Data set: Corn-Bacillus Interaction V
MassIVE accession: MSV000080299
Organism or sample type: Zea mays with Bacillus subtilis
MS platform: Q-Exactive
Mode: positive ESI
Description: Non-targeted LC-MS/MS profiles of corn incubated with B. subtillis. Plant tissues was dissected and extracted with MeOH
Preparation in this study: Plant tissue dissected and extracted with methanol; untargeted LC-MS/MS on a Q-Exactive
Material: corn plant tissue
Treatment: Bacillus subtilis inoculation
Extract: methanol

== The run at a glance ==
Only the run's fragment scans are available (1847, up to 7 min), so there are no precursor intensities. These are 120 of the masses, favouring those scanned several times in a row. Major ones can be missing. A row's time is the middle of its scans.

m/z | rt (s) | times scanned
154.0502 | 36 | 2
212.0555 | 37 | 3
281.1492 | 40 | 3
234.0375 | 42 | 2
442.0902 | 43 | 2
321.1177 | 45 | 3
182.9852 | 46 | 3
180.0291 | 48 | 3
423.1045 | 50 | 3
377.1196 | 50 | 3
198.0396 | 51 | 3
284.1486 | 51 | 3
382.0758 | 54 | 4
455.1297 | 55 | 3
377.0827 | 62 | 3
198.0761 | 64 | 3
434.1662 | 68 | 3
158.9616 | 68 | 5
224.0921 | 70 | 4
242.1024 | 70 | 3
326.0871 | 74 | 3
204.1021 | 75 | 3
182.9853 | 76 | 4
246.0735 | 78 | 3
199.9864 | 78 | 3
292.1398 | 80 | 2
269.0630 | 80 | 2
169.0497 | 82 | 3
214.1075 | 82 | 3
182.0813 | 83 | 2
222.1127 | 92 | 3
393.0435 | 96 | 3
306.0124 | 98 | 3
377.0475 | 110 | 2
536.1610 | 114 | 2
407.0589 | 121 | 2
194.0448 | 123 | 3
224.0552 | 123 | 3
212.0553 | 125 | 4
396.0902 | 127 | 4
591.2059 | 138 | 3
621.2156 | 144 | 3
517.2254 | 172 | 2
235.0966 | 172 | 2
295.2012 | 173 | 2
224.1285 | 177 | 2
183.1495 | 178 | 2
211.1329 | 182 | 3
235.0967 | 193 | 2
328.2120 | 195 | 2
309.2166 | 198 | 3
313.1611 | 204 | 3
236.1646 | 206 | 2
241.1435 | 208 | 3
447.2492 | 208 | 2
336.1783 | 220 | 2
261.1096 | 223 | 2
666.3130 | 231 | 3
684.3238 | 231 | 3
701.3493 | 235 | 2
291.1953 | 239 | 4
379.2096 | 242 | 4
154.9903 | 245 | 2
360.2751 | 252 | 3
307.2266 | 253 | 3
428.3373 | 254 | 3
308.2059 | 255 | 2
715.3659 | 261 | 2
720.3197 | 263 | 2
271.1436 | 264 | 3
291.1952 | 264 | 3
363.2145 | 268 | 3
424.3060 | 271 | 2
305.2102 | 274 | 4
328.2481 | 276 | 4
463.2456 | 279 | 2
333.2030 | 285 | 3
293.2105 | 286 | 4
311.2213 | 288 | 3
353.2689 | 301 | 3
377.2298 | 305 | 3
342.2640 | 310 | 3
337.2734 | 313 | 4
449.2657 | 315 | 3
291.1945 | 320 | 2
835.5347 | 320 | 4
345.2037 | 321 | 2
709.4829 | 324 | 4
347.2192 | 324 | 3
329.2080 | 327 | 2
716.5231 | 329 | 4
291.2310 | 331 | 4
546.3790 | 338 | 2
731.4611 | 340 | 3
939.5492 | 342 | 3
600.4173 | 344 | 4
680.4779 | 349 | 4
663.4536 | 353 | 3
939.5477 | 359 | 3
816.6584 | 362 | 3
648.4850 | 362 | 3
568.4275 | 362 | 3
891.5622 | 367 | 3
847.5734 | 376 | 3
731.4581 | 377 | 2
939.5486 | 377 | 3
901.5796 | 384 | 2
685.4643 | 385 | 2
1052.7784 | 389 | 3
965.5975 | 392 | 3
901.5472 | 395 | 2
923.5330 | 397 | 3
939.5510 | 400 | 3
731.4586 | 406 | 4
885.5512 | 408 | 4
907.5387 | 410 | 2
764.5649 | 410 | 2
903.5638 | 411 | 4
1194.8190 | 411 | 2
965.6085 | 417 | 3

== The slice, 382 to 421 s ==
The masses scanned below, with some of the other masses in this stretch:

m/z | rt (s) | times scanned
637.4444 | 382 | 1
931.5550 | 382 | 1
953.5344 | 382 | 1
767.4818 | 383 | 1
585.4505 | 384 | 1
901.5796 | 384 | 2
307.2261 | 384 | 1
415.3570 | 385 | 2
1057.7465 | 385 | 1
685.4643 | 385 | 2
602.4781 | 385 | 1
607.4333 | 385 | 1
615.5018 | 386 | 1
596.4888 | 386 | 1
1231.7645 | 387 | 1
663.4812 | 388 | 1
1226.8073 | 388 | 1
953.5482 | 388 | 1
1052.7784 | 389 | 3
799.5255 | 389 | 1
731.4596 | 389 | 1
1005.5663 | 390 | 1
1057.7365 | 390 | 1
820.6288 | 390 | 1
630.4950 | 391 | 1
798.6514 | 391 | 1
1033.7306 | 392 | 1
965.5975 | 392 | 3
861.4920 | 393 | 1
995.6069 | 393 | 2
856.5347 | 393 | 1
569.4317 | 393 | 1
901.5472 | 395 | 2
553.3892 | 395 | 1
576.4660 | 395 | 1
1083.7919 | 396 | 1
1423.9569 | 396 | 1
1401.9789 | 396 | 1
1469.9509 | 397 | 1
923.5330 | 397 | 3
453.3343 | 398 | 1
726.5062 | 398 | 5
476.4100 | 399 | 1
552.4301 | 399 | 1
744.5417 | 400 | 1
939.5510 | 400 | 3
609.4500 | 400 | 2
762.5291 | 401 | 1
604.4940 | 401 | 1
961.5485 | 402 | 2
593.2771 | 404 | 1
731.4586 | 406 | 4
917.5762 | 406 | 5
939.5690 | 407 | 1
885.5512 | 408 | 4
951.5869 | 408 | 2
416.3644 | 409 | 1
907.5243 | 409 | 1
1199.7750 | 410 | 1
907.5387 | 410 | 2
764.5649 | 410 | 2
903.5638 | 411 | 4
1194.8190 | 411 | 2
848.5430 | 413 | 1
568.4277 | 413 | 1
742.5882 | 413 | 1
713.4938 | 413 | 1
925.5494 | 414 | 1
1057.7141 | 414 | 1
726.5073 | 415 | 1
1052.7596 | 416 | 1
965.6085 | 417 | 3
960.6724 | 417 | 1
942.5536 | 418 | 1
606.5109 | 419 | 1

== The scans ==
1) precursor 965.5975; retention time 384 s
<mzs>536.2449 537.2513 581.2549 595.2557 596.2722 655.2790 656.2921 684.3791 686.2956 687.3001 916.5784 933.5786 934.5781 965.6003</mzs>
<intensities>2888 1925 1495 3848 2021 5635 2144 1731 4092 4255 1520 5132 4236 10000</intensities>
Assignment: No annotation.

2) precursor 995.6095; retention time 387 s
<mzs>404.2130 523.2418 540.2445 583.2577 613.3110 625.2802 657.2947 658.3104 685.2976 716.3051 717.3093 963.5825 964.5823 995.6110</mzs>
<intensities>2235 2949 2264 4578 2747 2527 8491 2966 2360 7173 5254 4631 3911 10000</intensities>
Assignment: Mass differences fit CH4O to 963.5825.

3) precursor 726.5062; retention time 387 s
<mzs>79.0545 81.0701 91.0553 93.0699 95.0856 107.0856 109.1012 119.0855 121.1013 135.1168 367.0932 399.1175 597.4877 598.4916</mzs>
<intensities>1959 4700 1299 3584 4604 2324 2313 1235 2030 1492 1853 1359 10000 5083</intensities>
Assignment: Tentatively CCC=CCC=CCC=CCCCCCCCC(=O)OC(COC(=O)CCCCCCCC=CCC=CCCCCC)COP(=O)(O)OC or a related isomer (C40H69O8P, [M+NH4]+). Estimated probability 0.64. Class: Glycerophospholipids.
Assigned peaks:
79.0545 C6H7+
81.0701 C6H9+
93.0699 C7H9+
95.0856 C7H11+
107.0856 C8H11+
109.1012 C8H13+
119.0855 C9H11+
121.1013 C9H13+
135.1168 C10H15+
367.0932 C17H20O7P+

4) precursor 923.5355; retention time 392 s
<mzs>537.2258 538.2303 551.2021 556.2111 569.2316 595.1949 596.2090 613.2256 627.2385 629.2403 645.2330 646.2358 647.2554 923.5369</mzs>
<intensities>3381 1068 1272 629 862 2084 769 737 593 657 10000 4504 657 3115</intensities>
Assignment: Tentative composition C55H72N4NaO7+. Another ion of the same compound would help confirm this. Estimated probability 0.61.
Assigned peaks:
595.1949 C34H28N4NaO5+
613.2256 C39H33O7+
923.5369 C55H72N4NaO7+ precursor

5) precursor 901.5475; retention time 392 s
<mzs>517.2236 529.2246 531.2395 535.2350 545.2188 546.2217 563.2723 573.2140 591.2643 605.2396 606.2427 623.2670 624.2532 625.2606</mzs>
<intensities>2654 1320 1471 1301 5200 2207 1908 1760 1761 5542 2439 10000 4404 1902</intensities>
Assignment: Likely formula C55H72N4O7 ([M+H]+, ion C55H73N4O7+). Estimated probability 0.83. Class: Tetrapyrroles and derivatives. This scan alone may not settle the call.
Assigned peaks:
535.2350 C32H31N4O4+
545.2188 C33H29N4O4+
563.2723 C32H39N2O7+
573.2140 C34H29N4O5+
591.2643 C37H37NO6+•
605.2396 C35H33N4O6+
Possible structures for C55H72N4O7 [M+H]+ (probability):
C=Cc1c(C)c2cc3nc(c4c5[nH]c(cc6nc(cc1[nH]2)C(C=O)=C6CC)c(C)c5C(=O)C4(O)C(=O)OC)C(CCC(=O)OCC=C(C)CCCC(C)CCCC(C)CCCC(C)C)C3C, p=0.20
not listed, p=0.80

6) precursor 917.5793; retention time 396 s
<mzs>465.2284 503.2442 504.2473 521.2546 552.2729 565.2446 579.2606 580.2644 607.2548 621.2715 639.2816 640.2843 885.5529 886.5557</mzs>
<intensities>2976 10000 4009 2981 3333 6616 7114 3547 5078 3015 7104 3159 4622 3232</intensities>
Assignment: Tentative composition C56H77N4O7+. Estimated probability 0.54.
Assigned peaks:
565.2446 C33H33N4O5+
579.2606 C34H35N4O5+
607.2548 C35H35N4O6+
621.2715 C36H37N4O6+
639.2816 C36H39N4O7+
885.5529 C55H73N4O6+ (CH4O lost)
886.5557 C55H74N4O6+•
Possible structures for C56H76N4O7 [M+H]+ (probability):
C=Cc1c(C)c2cc3nc(c4c5nc(cc6[nH]c(cc1[nH]2)c(C)c6CC)C(C)=C5C(=O)OC4(OC)C(=O)OC)C(CCC(=O)OCC=C(C)CCCC(C)CCCC(C)CCCC(C)C)C3C, p=0.26
C=Cc1c2[nH]c(c1C)C=C1N=C(C(=C(O)C(=O)OC)C3=NC(=CC4=NC(=C2)C(C)=C4CC)C(C)=C3C(=O)OC)C(CCC(=O)OCC=C(C)CCCC(C)CCCC(C)CCCC(C)C)C1C, p=0.04
not listed, p=0.70

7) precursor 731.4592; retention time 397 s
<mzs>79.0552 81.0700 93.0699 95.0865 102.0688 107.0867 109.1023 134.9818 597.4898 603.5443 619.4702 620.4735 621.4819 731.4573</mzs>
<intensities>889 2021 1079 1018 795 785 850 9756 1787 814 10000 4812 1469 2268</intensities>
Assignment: Fragments with one fitting formula: 95.0865 C7H11+, 93.0699 C7H9+, 81.0700 C6H9+, 79.0552 C6H7+.

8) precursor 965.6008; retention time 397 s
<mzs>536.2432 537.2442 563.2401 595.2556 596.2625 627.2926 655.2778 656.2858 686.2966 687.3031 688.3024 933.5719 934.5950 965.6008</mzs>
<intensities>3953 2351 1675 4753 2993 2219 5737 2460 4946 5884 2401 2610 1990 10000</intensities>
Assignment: Mass differences fit CH4O to 933.5719.

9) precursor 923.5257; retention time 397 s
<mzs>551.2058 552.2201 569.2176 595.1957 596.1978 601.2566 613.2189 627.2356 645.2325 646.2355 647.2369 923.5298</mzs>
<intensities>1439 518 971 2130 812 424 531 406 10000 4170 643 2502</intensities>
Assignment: Comes out with scan 5, and the two masses fit one molecule, C55H72N4O7, as [M+H]+ there and [M+Na]+ here. So this ion is probably C55H72N4NaO7+.
Assigned peaks:
552.2201 C37H30NO4+
595.1957 C34H28N4NaO5+
923.5298 C55H72N4NaO7+ precursor

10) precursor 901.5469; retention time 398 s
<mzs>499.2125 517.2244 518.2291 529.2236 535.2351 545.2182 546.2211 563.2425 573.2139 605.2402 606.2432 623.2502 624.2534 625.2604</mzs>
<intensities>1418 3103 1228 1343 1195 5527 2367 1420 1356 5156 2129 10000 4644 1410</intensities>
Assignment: Likely formula C55H72N4O7 ([M+H]+, ion C55H73N4O7+). Estimated probability 0.89. Class: Tetrapyrroles and derivatives.
Assigned peaks:
535.2351 C32H31N4O4+
545.2182 C33H29N4O4+
563.2425 C36H35O6+
573.2139 C34H29N4O5+
605.2402 C35H33N4O6+
623.2502 C35H35N4O7+
Possible structures for C55H72N4O7 [M+H]+ (probability):
C=Cc1c(C)c2cc3nc(c4c5[nH]c(cc6nc(cc1[nH]2)C(C=O)=C6CC)c(C)c5C(=O)C4(O)C(=O)OC)C(CCC(=O)OCC=C(C)CCCC(C)CCCC(C)CCCC(C)C)C3C, p=0.25
not listed, p=0.75

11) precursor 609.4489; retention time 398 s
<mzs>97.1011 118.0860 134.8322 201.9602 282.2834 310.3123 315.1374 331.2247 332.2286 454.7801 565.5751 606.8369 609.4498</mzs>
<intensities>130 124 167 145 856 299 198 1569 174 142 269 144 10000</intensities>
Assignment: Tentative composition C37H62NaO5+. Another ion of the same compound would help confirm this.

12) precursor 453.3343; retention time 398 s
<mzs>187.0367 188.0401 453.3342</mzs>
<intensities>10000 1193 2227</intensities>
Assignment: Tentative composition C28H46NaO3+. Estimated probability 0.58.
Assigned peaks:
187.0367 C9H8NaO3+
453.3342 C28H46NaO3+ precursor
Possible structures for C28H46O3 [M+Na]+ (probability):
Cc1c(O)cc2c(c1C=O)OC(C)(CCCC(C)CCCC(C)CCCC(C)C)CC2, p=0.11
Cc1cc(O)c(C=O)c2c1OC(C)(CCCC(C)CCCC(C)CCCC(C)C)CC2, p=0.10
CC(=O)c1c(O)ccc2c1OC(C)(CCCC(C)CCCC(C)CCCC(C)C)CC2, p=0.06
CC(=O)c1cc2c(cc1O)OC(C)(CCCC(C)CCCC(C)CCCC(C)C)CC2, p=0.04
not listed, p=0.69

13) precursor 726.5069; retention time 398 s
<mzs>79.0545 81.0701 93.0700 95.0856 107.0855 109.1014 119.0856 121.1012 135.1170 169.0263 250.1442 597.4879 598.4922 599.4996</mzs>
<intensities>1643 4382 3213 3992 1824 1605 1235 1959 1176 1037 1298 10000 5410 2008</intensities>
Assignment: Ion formula C40H73NO8P+; adduct and structure open. Estimated probability 0.98. Class: Glycerophospholipids.
Assigned peaks:
79.0545 C6H7+
81.0701 C6H9+
93.0700 C7H9+
95.0856 C7H11+
107.0855 C8H11+
109.1014 C8H13+
119.0856 C9H11+
121.1012 C9H13+
135.1170 C10H15+
169.0263 C4H10O5P+
250.1442 C14H20NO3+
598.4922 C35H69NO4P+ (C5H4O4 lost)
599.4996 C39H67O4+ (CH6NO4P lost)

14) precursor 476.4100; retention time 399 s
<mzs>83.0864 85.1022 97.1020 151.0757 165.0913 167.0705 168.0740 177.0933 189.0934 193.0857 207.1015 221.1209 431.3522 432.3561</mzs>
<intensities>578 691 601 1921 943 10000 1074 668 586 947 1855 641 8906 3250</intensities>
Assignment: Mass differences fit C2H7N to 431.3522. Fragments with one fitting formula: 97.1020 C7H13+, 85.1022 C6H13+, 83.0864 C6H11+.

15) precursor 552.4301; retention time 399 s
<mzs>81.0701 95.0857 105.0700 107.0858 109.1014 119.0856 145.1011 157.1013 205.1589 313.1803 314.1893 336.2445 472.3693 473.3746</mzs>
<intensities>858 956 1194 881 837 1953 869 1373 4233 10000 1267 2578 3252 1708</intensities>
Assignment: Fragments with one fitting formula: 157.1013 C12H13+, 145.1011 C11H13+, 119.0856 C9H11+, 109.1014 C8H13+, 107.0858 C8H11+, 105.0700 C8H9+, 95.0857 C7H11+, 81.0701 C6H9+.

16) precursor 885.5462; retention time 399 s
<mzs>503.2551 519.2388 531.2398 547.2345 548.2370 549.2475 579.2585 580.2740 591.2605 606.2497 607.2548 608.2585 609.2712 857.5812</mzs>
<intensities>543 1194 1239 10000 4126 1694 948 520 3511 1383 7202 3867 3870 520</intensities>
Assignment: Likely formula C55H72N4O6 ([M+H]+, ion C55H73N4O6+). Estimated probability 0.86. Class: Tetrapyrroles and derivatives.
Assigned peaks:
519.2388 C32H31N4O3+
531.2398 C33H31N4O3+
547.2345 C33H31N4O4+
549.2475 C33H33N4O4+
579.2585 C34H35N4O5+
591.2605 C35H35N4O5+
606.2497 C35H34N4O6+•
607.2548 C35H35N4O6+
609.2712 C35H37N4O6+

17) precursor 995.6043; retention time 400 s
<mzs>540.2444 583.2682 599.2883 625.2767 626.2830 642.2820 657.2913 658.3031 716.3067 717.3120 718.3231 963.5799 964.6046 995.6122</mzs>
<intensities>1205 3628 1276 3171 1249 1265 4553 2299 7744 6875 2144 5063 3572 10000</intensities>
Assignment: Mass differences fit CH4O to 963.5799.

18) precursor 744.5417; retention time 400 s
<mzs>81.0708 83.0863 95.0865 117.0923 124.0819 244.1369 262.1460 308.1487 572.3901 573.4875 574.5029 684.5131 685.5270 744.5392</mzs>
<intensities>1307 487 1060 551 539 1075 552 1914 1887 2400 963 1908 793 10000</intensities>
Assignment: Fragments with one fitting formula: 95.0865 C7H11+, 83.0863 C6H11+, 81.0708 C6H9+.

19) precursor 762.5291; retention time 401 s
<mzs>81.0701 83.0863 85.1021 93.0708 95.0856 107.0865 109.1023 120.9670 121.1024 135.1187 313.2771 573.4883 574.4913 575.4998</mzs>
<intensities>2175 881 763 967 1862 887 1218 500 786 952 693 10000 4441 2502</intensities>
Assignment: phosphatidylglycerol (or its isomer BMP); PG 34:3; C40H73O10P; [M+NH4]+.
Assigned peaks:
81.0701 C6H9+
83.0863 C6H11+
85.1021 C6H13+
93.0708 C7H9+
95.0856 C7H11+
107.0865 C8H11+
573.4883 C37H65O4+
575.4998 C37H67O4+ (C3H10NO6P lost)

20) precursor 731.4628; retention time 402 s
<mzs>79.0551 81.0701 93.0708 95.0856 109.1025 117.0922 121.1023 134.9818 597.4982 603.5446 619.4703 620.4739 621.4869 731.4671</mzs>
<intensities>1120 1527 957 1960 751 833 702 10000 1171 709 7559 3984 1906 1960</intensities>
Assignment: Fragments with one fitting formula: 95.0856 C7H11+, 93.0708 C7H9+, 81.0701 C6H9+, 79.0551 C6H7+.

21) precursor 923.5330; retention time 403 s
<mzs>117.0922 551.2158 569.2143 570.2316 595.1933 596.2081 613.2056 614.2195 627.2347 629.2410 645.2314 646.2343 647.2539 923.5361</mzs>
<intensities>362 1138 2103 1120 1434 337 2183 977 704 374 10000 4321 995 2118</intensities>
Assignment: Comes out with scan 5, and together they fit one molecule, C55H72N4O7, as [M+H]+ there and [M+Na]+ here. So this ion is probably C55H72N4NaO7+.
Assigned peaks:
569.2143 C33H30N4NaO4+
570.2316 C31H35N2NaO7+•
595.1933 C34H28N4NaO5+
613.2056 C34H30N4NaO6+
614.2195 C38H32NO7+
647.2539 C37H35N4O7+
923.5361 C55H72N4NaO7+ precursor

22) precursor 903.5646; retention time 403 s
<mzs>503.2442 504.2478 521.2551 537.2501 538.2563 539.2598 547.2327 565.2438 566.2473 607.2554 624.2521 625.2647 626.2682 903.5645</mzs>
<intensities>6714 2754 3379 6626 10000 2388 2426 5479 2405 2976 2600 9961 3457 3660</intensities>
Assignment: Likely formula C55H74N4O7 ([M+H]+, ion C55H75N4O7+). Estimated probability 0.72. Class: Tetrapyrroles and derivatives. This scan alone may not settle the call.
Assigned peaks:
537.2501 C32H33N4O4+
547.2327 C33H31N4O4+
565.2438 C33H33N4O5+
607.2554 C35H35N4O6+
625.2647 C35H37N4O7+
903.5645 C55H75N4O7+ precursor
Possible structures for C55H74N4O7 [M+H]+ (probability):
C=Cc1c(C)c2cc3nc(c4c5nc(cc6[nH]c(cc1[nH]2)c(C)c6CC)C(C)=C5C(=O)OC4(O)C(=O)OC)C(CCC(=O)OCC=C(C)CCCC(C)CCCC(C)CCCC(C)C)C3C, p=0.09
CCC1=C(C)C2=NC1=CC1=C(C)C3=C(O)C(O)(C(=O)OC)C(=C4NC(=CC5=NC(=C2)C(C(C)=O)=C5C)C(C)C4CCC(=O)OCC=C(C)CCCC(C)CCCC(C)CCCC(C)C)C3=N1, p=0.05
not listed, p=0.86

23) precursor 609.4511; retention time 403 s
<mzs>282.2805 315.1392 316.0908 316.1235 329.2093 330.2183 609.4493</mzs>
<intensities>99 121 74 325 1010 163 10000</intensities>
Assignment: Tentative composition C37H62NaO5+. Another ion of the same compound would help confirm this. Estimated probability 0.71.

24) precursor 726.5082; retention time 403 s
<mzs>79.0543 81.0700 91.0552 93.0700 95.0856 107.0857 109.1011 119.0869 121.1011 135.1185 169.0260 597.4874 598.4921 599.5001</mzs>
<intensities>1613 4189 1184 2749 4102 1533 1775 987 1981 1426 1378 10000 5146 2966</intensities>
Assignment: Ion formula C40H73NO8P+; adduct and structure open. Estimated probability 0.98. Class: Glycerophospholipids.
Assigned peaks:
79.0543 C6H7+
81.0700 C6H9+
91.0552 C7H7+
93.0700 C7H9+
95.0856 C7H11+
107.0857 C8H11+
109.1011 C8H13+
121.1011 C9H13+
169.0260 C4H10O5P+
598.4921 C35H69NO4P+ (C5H4O4 lost)
599.5001 C39H67O4+ (CH6NO4P lost)

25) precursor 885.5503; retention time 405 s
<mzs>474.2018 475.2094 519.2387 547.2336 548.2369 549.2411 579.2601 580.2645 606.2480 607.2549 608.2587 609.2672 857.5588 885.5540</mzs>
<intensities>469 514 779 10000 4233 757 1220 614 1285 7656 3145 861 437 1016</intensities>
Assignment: Appears at about the same time as scan 22, and the two masses fit one molecule, C55H74N4O7, as [M+H]+ there and [M+H-H2O]+ here. The ion is then C55H73N4O6+.
Assigned peaks:
474.2018 C27H28N3O5+
475.2094 C29H31O6+
519.2387 C32H31N4O3+
547.2336 C33H31N4O4+
579.2601 C34H35N4O5+
606.2480 C35H34N4O6+•
607.2549 C35H35N4O6+
609.2672 C35H37N4O6+
857.5588 C54H73N4O5+ (CO lost)
885.5540 C55H73N4O6+ precursor

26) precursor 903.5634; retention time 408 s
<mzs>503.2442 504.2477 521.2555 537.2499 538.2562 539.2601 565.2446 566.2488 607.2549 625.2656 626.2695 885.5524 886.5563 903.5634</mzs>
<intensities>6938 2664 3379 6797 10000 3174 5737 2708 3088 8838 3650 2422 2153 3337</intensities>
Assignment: Likely formula C55H74N4O7 ([M+H]+, ion C55H75N4O7+). Estimated probability 0.72. Class: Tetrapyrroles and derivatives. This scan alone may not settle the call.
Assigned peaks:
537.2499 C32H33N4O4+
565.2446 C33H33N4O5+
607.2549 C35H35N4O6+
625.2656 C35H37N4O7+
885.5524 C55H73N4O6+ (H2O lost)
886.5563 C55H74N4O6+•
903.5634 C55H75N4O7+ precursor
Possible structures for C55H74N4O7 [M+H]+ (probability):
C=Cc1c(C)c2cc3nc(c4c5nc(cc6[nH]c(cc1[nH]2)c(C)c6CC)C(C)=C5C(=O)OC4(O)C(=O)OC)C(CCC(=O)OCC=C(C)CCCC(C)CCCC(C)CCCC(C)C)C3C, p=0.09
CCC1=C(C)C2=NC1=CC1=C(C)C3=C(O)C(O)(C(=O)OC)C(=C4NC(=CC5=NC(=C2)C(C(C)=O)=C5C)C(C)C4CCC(=O)OCC=C(C)CCCC(C)CCCC(C)CCCC(C)C)C3=N1, p=0.05
not listed, p=0.86

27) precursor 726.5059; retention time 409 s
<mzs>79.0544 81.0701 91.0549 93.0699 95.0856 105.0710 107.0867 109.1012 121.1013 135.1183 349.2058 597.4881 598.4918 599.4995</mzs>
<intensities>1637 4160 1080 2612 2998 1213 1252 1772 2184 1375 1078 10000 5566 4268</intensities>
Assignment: Tentatively CCC=CCC=CCC=CCCCCCCCC(=O)OC(COC(=O)CCCCCCCC=CCC=CCCCCC)COP(=O)(O)OC or a related isomer (C40H69O8P, [M+NH4]+). Estimated probability 0.63. Class: Glycerophospholipids.
Assigned peaks:
79.0544 C6H7+
81.0701 C6H9+
91.0549 C7H7+
93.0699 C7H9+
95.0856 C7H11+
109.1012 C8H13+
121.1013 C9H13+
598.4918 C39H66O4+•

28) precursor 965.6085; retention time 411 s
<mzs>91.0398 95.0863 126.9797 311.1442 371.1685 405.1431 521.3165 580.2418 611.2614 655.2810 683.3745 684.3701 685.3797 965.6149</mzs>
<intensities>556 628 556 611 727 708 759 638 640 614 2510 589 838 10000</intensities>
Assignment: Tentatively the lipid PI 42:4 (C51H91O13P, [M+Na]+). Estimated probability 0.53.
Assigned peaks:
91.0398 C3H7O3+
95.0863 C7H11+
311.1442 C23H19O+
405.1431 C19H27NaO6P+
580.2418 C27H42NaO10P+•
611.2614 C28H45NaO11P+
965.6149 C51H91NaO13P+ precursor

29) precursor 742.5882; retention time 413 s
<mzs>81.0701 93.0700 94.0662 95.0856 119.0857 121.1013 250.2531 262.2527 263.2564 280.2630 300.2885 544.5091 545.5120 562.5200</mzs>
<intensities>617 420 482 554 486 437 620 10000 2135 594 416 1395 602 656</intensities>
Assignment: [M+H]+ of HexCer 36:2;O3, C42H79NO9. Estimated probability 0.97.
Assigned peaks:
81.0701 C6H9+
93.0700 C7H9+
95.0856 C7H11+
119.0857 C9H11+
121.1013 C9H13+
250.2531 C17H32N+
262.2527 C18H32N+
280.2630 C18H34NO+
300.2885 C18H38NO2+
544.5091 C36H66NO2+ (C6H14O7 lost)
562.5200 C36H68NO3+ (C6H12O6 lost)

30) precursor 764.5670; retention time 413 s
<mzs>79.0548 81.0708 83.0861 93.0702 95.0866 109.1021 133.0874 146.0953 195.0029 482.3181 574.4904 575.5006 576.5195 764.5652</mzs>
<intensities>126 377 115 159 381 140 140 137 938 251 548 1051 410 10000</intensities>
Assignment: Appears at about the same time as scan 29, and together they fit one molecule, C42H79NO9, as [M+H]+ there and [M+Na]+ here. That would make the ion C42H79NNaO9+.
Assigned peaks:
79.0548 C6H7+
81.0708 C6H9+
83.0861 C6H11+
93.0702 C7H9+
109.1021 C8H13+
576.5195 C33H70NO6+ (C9H9NaO3 lost)
764.5652 C42H79NNaO9+ precursor

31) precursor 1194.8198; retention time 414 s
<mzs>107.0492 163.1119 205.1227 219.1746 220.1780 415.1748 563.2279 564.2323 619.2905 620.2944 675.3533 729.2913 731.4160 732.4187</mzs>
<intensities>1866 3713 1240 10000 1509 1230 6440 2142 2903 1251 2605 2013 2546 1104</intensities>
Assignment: Likely Antioxidant 1010, CC(C)(C)c1cc(CCC(=O)OCC(COC(=O)CCc2cc(C(C)(C)C)c(O)c(C(C)(C)C)c2)(COC(=O)CCc2cc(C(C)(C)C)c(O)c(C(C)(C)C)c2)COC(=O)CCc2cc(C(C)(C)C)c(O)c(C(C)(C)C)c2)cc(C(C)(C)C)c1O (C73H108O12, [M+NH4]+). Estimated probability 0.83.
Assigned peaks:
107.0492 C7H7O+ hydroxybenzyl
163.1119 C11H15O+
205.1227 C13H17O2+
219.1746 C15H23O+ (*Cc1cc(C(C)(C)C)c(O)c(C(C)(C)C)c1)
415.1748 C23H27O7+
675.3533 C40H51O9+
729.2913 C41H45O12+
731.4160 C44H59O9+
Possible structures for C73H108O12 [M+NH4]+ (probability):
Antioxidant 1010, CC(C)(C)c1cc(CCC(=O)OCC(COC(=O)CCc2cc(C(C)(C)C)c(O)c(C(C)(C)C)c2)(COC(=O)CCc2cc(C(C)(C)C)c(O)c(C(C)(C)C)c2)COC(=O)CCc2cc(C(C)(C)C)c(O)c(C(C)(C)C)c2)cc(C(C)(C)C)c1O, p=0.83
not listed, p=0.17

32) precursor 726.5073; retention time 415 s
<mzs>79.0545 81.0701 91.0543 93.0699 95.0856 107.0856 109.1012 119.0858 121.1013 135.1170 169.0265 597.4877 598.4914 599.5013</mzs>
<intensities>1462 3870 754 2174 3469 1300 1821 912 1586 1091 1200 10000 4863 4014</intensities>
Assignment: Tentatively CCC=CCC=CCC=CCCCCCCCC(=O)OC(COC(=O)CCCCCCCC=CCC=CCCCCC)COP(=O)(O)OC or a related isomer (C40H69O8P, [M+NH4]+). Estimated probability 0.65. Class: Glycerophospholipids.
Assigned peaks:
79.0545 C6H7+
81.0701 C6H9+
91.0543 C7H7+
93.0699 C7H9+
95.0856 C7H11+
107.0856 C8H11+
109.1012 C8H13+
119.0858 C9H11+
121.1013 C9H13+
135.1170 C10H15+
169.0265 C4H10O5P+
599.5013 C39H67O4+ (CH6NO4P lost)

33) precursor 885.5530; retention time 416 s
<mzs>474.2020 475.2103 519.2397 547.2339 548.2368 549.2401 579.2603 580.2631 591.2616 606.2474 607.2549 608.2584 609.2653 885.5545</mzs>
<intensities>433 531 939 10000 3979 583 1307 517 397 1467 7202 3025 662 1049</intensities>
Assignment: This mass peaks at the same time as that of scan 22, and together they fit one molecule, C55H74N4O7, as [M+H]+ there and [M+H-H2O]+ here. That would make the ion C55H73N4O6+.
Assigned peaks:
474.2020 C27H28N3O5+
519.2397 C32H31N4O3+
547.2339 C33H31N4O4+
579.2603 C34H35N4O5+
606.2474 C35H34N4O6+•
607.2549 C35H35N4O6+
885.5545 C55H73N4O6+ precursor

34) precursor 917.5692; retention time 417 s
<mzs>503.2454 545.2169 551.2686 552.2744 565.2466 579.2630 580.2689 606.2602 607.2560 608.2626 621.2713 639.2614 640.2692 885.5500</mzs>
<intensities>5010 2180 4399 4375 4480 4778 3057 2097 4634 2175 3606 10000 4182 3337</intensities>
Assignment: Unknown.

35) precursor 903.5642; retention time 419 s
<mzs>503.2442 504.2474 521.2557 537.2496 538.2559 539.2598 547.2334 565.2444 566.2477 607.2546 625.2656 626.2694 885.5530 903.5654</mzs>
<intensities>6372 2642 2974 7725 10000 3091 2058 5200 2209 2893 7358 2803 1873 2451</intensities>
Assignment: Tentative composition C55H75N4O7+. This scan alone may not settle the call. Estimated probability 0.73.
Assigned peaks:
537.2496 C32H33N4O4+
547.2334 C33H31N4O4+
565.2444 C33H33N4O5+
607.2546 C35H35N4O6+
625.2656 C35H37N4O7+
885.5530 C55H73N4O6+ (H2O lost)
903.5654 C55H75N4O7+ precursor
Possible structures for C55H74N4O7 [M+H]+ (probability):
C=Cc1c(C)c2cc3nc(c4c5nc(cc6[nH]c(cc1[nH]2)c(C)c6CC)C(C)=C5C(=O)OC4(O)C(=O)OC)C(CCC(=O)OCC=C(C)CCCC(C)CCCC(C)CCCC(C)C)C3C, p=0.07
CCC1=C(C)C2=NC1=CC1=C(C)C3=C(O)C(O)(C(=O)OC)C(=C4NC(=CC5=NC(=C2)C(C(C)=O)=C5C)C(C)C4CCC(=O)OCC=C(C)CCCC(C)CCCC(C)CCCC(C)C)C3=N1, p=0.04
not listed, p=0.89

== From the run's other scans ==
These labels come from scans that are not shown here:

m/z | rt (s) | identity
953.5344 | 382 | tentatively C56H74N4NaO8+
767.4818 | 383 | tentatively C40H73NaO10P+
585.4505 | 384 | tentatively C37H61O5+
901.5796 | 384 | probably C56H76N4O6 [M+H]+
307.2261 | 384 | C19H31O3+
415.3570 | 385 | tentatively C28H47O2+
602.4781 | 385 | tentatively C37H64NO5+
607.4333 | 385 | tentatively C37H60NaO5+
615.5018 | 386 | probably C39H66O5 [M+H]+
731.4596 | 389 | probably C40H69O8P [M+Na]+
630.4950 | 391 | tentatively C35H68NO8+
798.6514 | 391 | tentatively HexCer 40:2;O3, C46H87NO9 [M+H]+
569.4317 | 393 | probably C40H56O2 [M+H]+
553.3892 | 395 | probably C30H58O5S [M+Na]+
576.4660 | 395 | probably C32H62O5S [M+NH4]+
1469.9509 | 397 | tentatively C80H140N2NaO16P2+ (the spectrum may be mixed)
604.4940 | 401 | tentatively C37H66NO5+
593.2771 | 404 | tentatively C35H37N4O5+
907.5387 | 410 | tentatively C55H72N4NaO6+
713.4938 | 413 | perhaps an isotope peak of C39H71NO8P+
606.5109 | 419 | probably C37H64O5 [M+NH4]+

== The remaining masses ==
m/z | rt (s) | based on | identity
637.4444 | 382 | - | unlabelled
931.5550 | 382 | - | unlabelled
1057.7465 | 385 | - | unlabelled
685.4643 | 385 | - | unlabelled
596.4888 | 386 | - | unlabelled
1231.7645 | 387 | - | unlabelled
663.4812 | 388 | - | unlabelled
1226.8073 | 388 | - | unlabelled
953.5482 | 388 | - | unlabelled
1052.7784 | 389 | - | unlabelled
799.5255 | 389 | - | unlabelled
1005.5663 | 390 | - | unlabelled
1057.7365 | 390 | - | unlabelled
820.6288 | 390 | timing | probably [M+Na]+ of the molecule that gives 798.6514 (tentatively HexCer 40:2;O3)
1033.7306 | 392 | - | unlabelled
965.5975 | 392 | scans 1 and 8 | unlabelled
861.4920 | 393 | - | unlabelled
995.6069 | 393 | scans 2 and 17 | unlabelled
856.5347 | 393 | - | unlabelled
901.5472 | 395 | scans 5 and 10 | probably C55H72N4O7 [M+H]+
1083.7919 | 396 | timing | probably [2M+Na]+ of the molecule that gives 553.3892 (C30H58O5S)
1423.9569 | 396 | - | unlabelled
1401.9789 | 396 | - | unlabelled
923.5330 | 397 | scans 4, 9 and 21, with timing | probably [M+Na]+ of the molecule that gives 901.5472 (C55H72N4O7)
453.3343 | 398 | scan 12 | tentatively C28H46NaO3+
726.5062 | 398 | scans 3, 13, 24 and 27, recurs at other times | tentatively CCC=CCC=CCC=CCCCCCCCC(=O)OC(COC(=O)CCCCCCCC=CCC=CCCCCC)COP(=O)(O)OC or an isomer, C40H69O8P [M+NH4]+ (perhaps background, or a peak's tail)
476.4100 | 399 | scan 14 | unlabelled
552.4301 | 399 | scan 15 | unlabelled
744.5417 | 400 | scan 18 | unlabelled
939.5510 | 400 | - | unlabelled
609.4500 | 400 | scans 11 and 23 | tentatively C37H62NaO5+
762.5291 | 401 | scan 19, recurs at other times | PG 34:3 or its isomer BMP, C40H73O10P [M+NH4]+ (perhaps background, or a peak's tail)
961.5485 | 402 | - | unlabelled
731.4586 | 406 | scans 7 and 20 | unlabelled
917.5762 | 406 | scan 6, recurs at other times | tentatively C56H77N4O7+ (perhaps background, or a peak's tail)
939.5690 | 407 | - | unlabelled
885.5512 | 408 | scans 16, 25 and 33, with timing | probably [M+H-H2O]+ of the molecule that gives 903.5638 (C55H74N4O7)
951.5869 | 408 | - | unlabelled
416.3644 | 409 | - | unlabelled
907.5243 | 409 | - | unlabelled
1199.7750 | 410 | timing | probably [M+Na]+ of the molecule that gives 1194.8190 (likely Antioxidant 1010), usually a lab contaminant
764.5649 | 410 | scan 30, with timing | probably [M+Na]+ of the molecule that gives 742.5882 (HexCer 36:2;O3)
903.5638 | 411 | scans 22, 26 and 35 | probably C55H74N4O7 [M+H]+
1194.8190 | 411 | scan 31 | likely Antioxidant 1010, C73H108O12 [M+NH4]+, usually a lab contaminant
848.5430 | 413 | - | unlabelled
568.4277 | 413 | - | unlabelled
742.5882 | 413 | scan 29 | HexCer 36:2;O3, C42H79NO9 [M+H]+
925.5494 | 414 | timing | probably [M+Na]+ of the molecule that gives 903.5638 (C55H74N4O7)
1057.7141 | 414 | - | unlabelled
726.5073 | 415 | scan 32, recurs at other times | tentatively CCC=CCC=CCC=CCCCCCCCC(=O)OC(COC(=O)CCCCCCCC=CCC=CCCCCC)COP(=O)(O)OC or an isomer, C40H69O8P [M+NH4]+ (perhaps background, or a peak's tail)
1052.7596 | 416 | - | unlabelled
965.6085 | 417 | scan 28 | tentatively PI 42:4, C51H91O13P [M+Na]+
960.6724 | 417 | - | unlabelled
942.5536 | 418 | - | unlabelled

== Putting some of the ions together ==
- At 391 s, 2 masses probably come from one molecule, tentatively HexCer 40:2;O3 (C46H87NO9): 798.6514 [M+H]+ and 820.6288 [M+Na]+.
- At 395 s, 2 masses probably come from one molecule, C55H72N4O7: 901.5472 [M+H]+ and 923.5330 [M+Na]+.
- At 395 s, 2 masses probably come from one molecule, C30H58O5S: 553.3892 [M+Na]+ and 1083.7919 [2M+Na]+.
- At 411 s, 3 masses probably come from one molecule, C55H74N4O7: 903.5638 [M+H]+, 925.5494 [M+Na]+ and 885.5512 [M+H-H2O]+.
- At 411 s, 2 masses probably come from one molecule, likely Antioxidant 1010 (C73H108O12), usually a lab contaminant: 1194.8190 [M+NH4]+ and 1199.7750 [M+Na]+.
- At 413 s, 2 masses probably come from one molecule, HexCer 36:2;O3 (C42H79NO9): 742.5882 [M+H]+ and 764.5649 [M+Na]+.